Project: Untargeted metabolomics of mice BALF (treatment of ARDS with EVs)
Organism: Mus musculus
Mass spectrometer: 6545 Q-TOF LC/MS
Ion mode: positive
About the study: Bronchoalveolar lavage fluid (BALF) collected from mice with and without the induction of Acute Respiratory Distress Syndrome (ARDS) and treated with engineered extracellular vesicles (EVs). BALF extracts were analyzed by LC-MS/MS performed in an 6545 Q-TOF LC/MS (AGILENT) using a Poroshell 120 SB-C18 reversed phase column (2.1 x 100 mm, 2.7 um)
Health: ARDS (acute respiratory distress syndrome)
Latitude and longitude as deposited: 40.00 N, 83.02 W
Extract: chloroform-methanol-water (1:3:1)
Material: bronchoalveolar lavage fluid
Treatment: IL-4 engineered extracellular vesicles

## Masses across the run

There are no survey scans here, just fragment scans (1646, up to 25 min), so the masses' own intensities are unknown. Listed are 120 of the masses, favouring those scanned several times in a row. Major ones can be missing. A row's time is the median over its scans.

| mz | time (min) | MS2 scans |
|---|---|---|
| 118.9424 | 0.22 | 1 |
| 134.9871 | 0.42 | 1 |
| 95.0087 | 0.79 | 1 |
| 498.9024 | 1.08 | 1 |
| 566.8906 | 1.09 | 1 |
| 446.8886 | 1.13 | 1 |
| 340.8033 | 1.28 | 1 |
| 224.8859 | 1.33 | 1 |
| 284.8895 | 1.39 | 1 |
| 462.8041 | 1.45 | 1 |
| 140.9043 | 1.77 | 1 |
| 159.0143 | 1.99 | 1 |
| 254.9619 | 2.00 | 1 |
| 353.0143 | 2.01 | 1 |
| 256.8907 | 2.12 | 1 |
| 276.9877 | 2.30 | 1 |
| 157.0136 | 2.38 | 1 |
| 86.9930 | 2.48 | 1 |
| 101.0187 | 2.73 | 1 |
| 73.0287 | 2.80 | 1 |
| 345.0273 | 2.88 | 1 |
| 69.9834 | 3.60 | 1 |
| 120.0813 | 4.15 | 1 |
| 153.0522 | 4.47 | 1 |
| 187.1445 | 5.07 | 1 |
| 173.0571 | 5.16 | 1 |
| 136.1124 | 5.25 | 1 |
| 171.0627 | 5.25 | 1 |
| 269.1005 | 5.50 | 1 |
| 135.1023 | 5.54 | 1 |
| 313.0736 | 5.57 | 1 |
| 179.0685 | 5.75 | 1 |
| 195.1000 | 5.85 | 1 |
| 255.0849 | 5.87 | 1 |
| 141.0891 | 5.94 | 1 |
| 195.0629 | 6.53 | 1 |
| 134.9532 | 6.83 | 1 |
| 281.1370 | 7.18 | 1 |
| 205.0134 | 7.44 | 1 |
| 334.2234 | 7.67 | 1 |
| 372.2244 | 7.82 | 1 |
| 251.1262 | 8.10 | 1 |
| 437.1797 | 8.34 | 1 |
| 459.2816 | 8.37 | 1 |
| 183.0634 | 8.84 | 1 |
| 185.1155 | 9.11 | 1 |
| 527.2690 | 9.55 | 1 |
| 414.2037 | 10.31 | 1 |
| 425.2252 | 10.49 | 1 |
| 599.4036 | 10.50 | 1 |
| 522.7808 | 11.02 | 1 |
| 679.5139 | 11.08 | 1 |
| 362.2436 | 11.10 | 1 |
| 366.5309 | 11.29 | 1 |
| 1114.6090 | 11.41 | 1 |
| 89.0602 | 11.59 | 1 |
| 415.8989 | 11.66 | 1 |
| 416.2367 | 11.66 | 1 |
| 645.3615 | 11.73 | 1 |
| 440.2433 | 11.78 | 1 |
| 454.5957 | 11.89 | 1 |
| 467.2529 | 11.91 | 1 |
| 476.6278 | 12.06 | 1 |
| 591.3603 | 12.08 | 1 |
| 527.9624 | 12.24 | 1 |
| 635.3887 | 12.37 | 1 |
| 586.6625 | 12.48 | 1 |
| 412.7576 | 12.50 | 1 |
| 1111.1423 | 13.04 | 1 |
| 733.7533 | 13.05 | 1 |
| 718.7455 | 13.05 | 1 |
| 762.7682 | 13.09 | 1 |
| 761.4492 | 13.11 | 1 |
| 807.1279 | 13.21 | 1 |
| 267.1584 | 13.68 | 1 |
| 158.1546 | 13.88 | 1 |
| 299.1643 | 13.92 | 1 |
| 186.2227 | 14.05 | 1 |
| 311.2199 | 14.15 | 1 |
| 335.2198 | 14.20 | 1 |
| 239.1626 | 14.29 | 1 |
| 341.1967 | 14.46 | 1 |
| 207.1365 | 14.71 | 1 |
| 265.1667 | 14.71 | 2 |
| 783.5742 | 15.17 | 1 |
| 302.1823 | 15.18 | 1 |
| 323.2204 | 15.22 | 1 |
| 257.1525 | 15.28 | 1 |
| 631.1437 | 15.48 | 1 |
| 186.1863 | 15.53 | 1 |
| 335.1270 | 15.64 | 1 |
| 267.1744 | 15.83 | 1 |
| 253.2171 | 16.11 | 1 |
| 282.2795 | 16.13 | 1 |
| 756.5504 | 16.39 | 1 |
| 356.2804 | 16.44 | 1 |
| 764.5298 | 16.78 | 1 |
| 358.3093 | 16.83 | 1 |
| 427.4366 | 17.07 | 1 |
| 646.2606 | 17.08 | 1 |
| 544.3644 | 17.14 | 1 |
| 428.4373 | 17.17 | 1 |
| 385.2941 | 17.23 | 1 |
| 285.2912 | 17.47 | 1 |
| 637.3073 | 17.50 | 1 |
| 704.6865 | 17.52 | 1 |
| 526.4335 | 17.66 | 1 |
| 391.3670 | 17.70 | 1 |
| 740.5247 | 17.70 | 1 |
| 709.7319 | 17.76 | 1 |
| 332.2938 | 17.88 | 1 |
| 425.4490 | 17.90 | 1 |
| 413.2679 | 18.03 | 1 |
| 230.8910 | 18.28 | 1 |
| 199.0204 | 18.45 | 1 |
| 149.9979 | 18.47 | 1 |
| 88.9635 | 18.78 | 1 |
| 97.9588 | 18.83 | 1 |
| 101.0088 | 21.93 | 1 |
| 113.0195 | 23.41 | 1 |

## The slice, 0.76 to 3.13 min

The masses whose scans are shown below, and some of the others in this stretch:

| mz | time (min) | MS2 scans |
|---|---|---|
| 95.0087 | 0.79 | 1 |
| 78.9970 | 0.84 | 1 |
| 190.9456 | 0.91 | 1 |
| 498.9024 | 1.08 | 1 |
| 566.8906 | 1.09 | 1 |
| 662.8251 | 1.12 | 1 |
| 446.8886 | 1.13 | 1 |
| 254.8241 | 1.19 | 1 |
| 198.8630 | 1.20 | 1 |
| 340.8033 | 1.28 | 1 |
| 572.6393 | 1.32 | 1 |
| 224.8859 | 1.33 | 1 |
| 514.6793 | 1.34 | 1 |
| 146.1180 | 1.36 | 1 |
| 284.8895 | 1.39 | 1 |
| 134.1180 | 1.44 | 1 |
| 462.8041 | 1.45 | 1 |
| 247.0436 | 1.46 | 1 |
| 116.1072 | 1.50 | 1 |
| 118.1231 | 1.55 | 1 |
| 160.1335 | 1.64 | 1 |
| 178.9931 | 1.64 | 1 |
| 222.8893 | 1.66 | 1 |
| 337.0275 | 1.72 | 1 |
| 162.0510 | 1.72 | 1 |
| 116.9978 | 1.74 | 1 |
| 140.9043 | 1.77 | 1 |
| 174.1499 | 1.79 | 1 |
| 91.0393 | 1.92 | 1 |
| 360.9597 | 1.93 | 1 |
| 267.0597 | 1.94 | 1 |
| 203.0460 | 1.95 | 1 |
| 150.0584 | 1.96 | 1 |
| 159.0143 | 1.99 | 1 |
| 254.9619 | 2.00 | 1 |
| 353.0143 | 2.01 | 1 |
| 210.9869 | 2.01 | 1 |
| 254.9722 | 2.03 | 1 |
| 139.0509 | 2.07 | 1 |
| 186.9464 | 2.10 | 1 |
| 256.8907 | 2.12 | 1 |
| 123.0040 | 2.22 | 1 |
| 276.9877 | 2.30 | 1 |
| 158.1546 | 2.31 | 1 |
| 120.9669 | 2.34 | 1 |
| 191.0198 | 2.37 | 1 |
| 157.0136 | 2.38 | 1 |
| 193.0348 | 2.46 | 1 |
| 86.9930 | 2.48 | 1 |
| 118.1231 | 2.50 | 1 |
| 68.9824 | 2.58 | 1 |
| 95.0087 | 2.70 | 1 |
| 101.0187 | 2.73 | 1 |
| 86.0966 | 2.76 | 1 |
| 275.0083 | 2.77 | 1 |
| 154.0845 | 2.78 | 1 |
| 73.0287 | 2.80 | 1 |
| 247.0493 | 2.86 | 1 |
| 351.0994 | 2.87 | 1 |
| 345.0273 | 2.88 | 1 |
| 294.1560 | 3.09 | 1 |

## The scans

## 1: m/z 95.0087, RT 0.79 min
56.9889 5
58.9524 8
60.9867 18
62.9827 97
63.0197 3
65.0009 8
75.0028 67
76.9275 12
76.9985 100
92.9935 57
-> Reads as inorganic or metal-containing ion. This scan alone may not settle the call. (p = 0.63)

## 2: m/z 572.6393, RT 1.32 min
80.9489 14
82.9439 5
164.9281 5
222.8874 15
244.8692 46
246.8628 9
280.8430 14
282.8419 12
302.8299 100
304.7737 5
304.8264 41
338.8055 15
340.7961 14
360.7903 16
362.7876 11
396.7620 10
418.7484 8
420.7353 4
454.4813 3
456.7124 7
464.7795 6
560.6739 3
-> Reads as inorganic or metal-containing ion. (p = 0.80)

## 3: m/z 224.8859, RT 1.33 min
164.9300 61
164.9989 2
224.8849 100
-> Reads as inorganic or metal-containing ion. This scan alone may not settle the call. (p = 0.74)

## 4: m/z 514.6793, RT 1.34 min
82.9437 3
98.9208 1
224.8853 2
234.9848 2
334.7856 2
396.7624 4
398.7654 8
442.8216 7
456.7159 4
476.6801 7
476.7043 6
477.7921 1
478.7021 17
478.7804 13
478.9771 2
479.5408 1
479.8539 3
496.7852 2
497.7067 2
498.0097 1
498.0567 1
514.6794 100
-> Reads as inorganic or metal-containing ion. This scan alone may not settle the call. (p = 0.71)

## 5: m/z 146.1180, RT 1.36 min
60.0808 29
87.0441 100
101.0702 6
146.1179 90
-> Ion formula C7H16NO2+; adduct and structure open. (p = 1.00).
Peak assignments: m/z 60.0808 C3H10N+ (loss of C4H6O2); m/z 87.0441 C4H7O2+ (loss of C3H9N); m/z 146.1179 precursor

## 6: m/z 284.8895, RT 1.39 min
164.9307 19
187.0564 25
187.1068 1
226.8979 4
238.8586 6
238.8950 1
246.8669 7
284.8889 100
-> Reads as inorganic or metal-containing ion. This scan alone may not settle the call. (p = 0.78)

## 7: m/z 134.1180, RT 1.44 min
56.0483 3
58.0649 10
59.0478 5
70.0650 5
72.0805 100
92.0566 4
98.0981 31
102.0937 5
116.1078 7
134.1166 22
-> Likely formula C6H15NO2 ([M+H]+, ion C6H16NO2+). (p = 0.99).
Peak assignments: m/z 58.0649 C3H8N+ (loss of C3H8O2); m/z 70.0650 C4H8N+; m/z 72.0805 C4H10N+ (loss of C2H6O2); m/z 116.1078 C6H14NO+ (loss of H2O); m/z 134.1166 precursor

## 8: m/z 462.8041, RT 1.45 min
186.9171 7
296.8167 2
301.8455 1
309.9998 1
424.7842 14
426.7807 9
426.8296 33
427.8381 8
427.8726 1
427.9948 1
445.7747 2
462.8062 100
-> Reads as inorganic or metal-containing ion. (p = 0.80)

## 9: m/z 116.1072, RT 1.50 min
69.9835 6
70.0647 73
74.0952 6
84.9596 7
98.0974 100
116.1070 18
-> Elutes with scan 7, and together they fit one molecule, C6H15NO2, as [M+H]+ there and [M+H-H2O]+ here. That would make the ion C6H14NO+.
Peak assignments: m/z 70.0647 C4H8N+ (loss of C2H6O); m/z 98.0974 C6H12N+ (loss of H2O); m/z 116.1070 precursor

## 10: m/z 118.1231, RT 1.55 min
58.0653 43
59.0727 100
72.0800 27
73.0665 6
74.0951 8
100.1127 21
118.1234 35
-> [M+H]+ of C6H15NO, probably N,N-Diethylethanolamine, CCN(CC)CCO. (p = 0.78).
Peak assignments: m/z 58.0653 C3H8N+ (loss of C3H8O); m/z 72.0800 C4H10N+ (loss of C2H6O); m/z 100.1127 C6H14N+ (loss of H2O); m/z 118.1234 precursor
Chance of each structure for C6H15NO [M+H]+: N,N-Diethylethanolamine, CCN(CC)CCO, p=0.78; something else, p=0.22

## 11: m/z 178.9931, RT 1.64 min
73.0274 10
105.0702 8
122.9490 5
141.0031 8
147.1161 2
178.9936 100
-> No formula scored well. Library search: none.

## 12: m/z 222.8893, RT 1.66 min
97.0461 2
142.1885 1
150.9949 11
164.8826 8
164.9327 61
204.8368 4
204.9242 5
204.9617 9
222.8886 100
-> Reads as inorganic or metal-containing ion. This scan alone may not settle the call. (p = 0.78)

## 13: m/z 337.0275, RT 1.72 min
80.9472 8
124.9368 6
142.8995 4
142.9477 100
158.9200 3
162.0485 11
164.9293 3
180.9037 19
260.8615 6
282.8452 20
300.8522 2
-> Reads as inorganic or metal-containing ion. (p = 0.80)

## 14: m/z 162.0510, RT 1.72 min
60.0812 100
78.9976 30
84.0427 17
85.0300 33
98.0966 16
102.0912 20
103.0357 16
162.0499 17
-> No formula scored well. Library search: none.

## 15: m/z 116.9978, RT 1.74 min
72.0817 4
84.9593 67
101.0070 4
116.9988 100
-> Reads as inorganic or metal-containing ion. This scan alone may not settle the call. (p = 0.53)

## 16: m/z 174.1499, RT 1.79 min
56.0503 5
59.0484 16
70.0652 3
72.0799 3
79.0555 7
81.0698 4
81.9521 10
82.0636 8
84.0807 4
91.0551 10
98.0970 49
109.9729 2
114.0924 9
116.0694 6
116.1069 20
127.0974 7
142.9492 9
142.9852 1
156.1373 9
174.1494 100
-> Ion formula C9H20NO2+; adduct and structure open. (p = 1.00).
Peak assignments: m/z 56.0503 C3H6N+; m/z 59.0484 C3H7O+; m/z 70.0652 C4H8N+; m/z 72.0799 C4H10N+; m/z 81.0698 C6H9+; m/z 84.0807 C5H10N+ (loss of C4H10O2); m/z 91.0551 C7H7+; m/z 98.0970 C6H12N+ (loss of C3H8O2); m/z 114.0924 C6H12NO+ (loss of C3H8O); m/z 116.1069 C6H14NO+ (loss of C3H6O); m/z 156.1373 C9H18NO+ (loss of H2O); m/z 174.1494 precursor

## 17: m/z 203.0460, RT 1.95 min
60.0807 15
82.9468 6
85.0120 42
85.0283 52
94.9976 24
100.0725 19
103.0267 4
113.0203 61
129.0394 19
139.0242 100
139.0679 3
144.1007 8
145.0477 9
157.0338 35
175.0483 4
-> No formula scored well. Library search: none.

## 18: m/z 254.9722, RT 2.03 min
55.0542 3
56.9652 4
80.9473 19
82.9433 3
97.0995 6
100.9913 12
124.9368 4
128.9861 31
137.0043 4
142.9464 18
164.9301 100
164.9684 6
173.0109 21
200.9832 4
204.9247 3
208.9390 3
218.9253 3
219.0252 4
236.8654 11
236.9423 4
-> Reads as inorganic or metal-containing ion. This scan alone may not settle the call. (p = 0.68)

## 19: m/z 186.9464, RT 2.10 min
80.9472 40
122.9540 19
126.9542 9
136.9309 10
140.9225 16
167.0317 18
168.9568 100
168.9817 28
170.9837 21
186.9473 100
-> Reads as inorganic or metal-containing ion. (p = 0.80)

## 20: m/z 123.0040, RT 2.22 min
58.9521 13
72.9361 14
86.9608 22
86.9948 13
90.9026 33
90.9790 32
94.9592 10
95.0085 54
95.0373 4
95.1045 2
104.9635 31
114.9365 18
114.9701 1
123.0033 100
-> Reads as inorganic or metal-containing ion. This scan alone may not settle the call. (p = 0.74)

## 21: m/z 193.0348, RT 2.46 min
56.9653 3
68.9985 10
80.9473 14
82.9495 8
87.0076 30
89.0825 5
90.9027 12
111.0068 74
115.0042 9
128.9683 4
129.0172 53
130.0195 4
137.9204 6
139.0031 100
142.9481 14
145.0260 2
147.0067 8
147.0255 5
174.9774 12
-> [M+H]+ of C6H8O7, probably Citric acid, O=C(O)CC(O)(CC(=O)O)C(=O)O. This scan alone may not settle the call. (p = 0.82).
Peak assignments: m/z 87.0076 C3H3O3+; m/z 111.0068 C5H3O3+
Chance of each structure for C6H8O7 [M+H]+: Citric acid, O=C(O)CC(O)(CC(=O)O)C(=O)O, p=0.82; something else, p=0.18

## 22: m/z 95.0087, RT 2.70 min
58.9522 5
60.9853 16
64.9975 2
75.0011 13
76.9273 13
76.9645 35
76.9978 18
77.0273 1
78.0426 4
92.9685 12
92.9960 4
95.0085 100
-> Losses from the precursor: H2O to 76.9978, HF to 75.0011. No formula scored well. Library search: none.

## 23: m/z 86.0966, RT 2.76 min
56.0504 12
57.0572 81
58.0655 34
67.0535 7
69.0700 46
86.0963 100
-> Ion formula C5H12N+; adduct and structure open. (p = 0.95).
Peak assignments: m/z 56.0504 C3H6N+ (loss of C2H6); m/z 58.0655 C3H8N+ (loss of C2H4); m/z 69.0700 C5H9+ (loss of NH3); m/z 86.0963 precursor

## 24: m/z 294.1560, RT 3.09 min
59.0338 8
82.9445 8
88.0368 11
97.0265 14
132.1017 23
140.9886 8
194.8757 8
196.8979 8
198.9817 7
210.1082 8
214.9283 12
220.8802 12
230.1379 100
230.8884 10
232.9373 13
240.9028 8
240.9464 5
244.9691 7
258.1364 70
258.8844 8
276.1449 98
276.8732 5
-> Likely formula C12H23NO7 ([M+H]+, ion C12H24NO7+). (p = 0.91).
Peak assignments: m/z 132.1017 C6H14NO2+; m/z 230.1379 C11H20NO4+ (loss of CH2O2 + H2O); m/z 276.1449 C12H22NO6+ (loss of H2O)

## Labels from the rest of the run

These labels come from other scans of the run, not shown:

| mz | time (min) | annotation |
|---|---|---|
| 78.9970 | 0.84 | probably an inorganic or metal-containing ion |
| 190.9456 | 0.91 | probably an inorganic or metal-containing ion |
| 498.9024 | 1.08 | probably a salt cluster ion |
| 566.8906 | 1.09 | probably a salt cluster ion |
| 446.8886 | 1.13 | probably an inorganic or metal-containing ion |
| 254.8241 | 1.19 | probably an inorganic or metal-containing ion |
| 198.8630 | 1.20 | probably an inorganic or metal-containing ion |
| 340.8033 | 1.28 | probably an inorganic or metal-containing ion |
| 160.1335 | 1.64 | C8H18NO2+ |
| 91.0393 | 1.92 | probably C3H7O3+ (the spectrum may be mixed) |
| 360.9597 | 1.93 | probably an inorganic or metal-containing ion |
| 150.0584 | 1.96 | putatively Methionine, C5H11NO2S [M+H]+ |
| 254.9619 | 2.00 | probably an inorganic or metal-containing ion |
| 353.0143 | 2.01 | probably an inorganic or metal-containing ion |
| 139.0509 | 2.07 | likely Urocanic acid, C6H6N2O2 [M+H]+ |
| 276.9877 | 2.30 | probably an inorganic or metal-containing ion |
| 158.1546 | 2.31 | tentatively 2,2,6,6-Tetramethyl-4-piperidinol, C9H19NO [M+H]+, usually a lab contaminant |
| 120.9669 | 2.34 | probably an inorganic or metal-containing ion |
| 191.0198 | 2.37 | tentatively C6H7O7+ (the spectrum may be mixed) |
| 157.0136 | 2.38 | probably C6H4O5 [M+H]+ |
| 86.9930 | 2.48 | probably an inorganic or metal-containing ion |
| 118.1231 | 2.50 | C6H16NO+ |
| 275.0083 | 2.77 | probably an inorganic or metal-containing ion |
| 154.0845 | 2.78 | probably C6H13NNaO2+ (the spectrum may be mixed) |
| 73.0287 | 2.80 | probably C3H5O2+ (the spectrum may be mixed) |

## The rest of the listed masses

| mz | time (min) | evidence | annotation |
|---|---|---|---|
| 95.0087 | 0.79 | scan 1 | probably an inorganic or metal-containing ion |
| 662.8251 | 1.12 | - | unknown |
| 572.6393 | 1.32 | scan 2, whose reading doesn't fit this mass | unknown |
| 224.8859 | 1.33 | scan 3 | probably an inorganic or metal-containing ion |
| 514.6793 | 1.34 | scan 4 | probably an inorganic or metal-containing ion |
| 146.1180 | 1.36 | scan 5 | C7H16NO2+ |
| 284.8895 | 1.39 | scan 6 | probably an inorganic or metal-containing ion |
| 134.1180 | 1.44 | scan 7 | probably C6H15NO2 [M+H]+ |
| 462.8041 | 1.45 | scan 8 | probably an inorganic or metal-containing ion |
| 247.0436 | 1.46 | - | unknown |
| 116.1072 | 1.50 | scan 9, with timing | probably [M+H-H2O]+ of the molecule that gives 134.1180 (C6H15NO2) |
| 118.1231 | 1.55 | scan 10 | likely N,N-Diethylethanolamine, C6H15NO [M+H]+, usually a lab contaminant |
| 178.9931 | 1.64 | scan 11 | unknown |
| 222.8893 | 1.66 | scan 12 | probably an inorganic or metal-containing ion |
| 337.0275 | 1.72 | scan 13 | probably an inorganic or metal-containing ion |
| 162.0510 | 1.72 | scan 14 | unknown |
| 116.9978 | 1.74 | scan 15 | probably an inorganic or metal-containing ion |
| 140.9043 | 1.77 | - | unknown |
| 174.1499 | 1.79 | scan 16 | C9H20NO2+ |
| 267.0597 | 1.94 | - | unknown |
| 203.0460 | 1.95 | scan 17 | unknown |
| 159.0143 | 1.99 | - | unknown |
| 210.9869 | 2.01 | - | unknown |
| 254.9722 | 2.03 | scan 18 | probably an inorganic or metal-containing ion |
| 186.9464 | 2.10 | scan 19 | probably an inorganic or metal-containing ion |
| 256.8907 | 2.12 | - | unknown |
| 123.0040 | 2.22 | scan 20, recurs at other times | probably an inorganic or metal-containing ion (perhaps background, or a peak's tail) |
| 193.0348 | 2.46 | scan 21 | likely Citric acid, C6H8O7 [M+H]+ |
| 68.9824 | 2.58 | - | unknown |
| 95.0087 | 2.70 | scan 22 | unknown |
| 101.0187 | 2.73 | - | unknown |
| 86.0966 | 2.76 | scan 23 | C5H12N+ |
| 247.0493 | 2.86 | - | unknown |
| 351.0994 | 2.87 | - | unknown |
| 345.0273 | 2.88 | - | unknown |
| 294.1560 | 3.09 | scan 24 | probably C12H23NO7 [M+H]+ |

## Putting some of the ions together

- At 1.44 min, 2 masses probably come from one molecule, C6H15NO2: 134.1180 [M+H]+ and 116.1072 [M+H-H2O]+.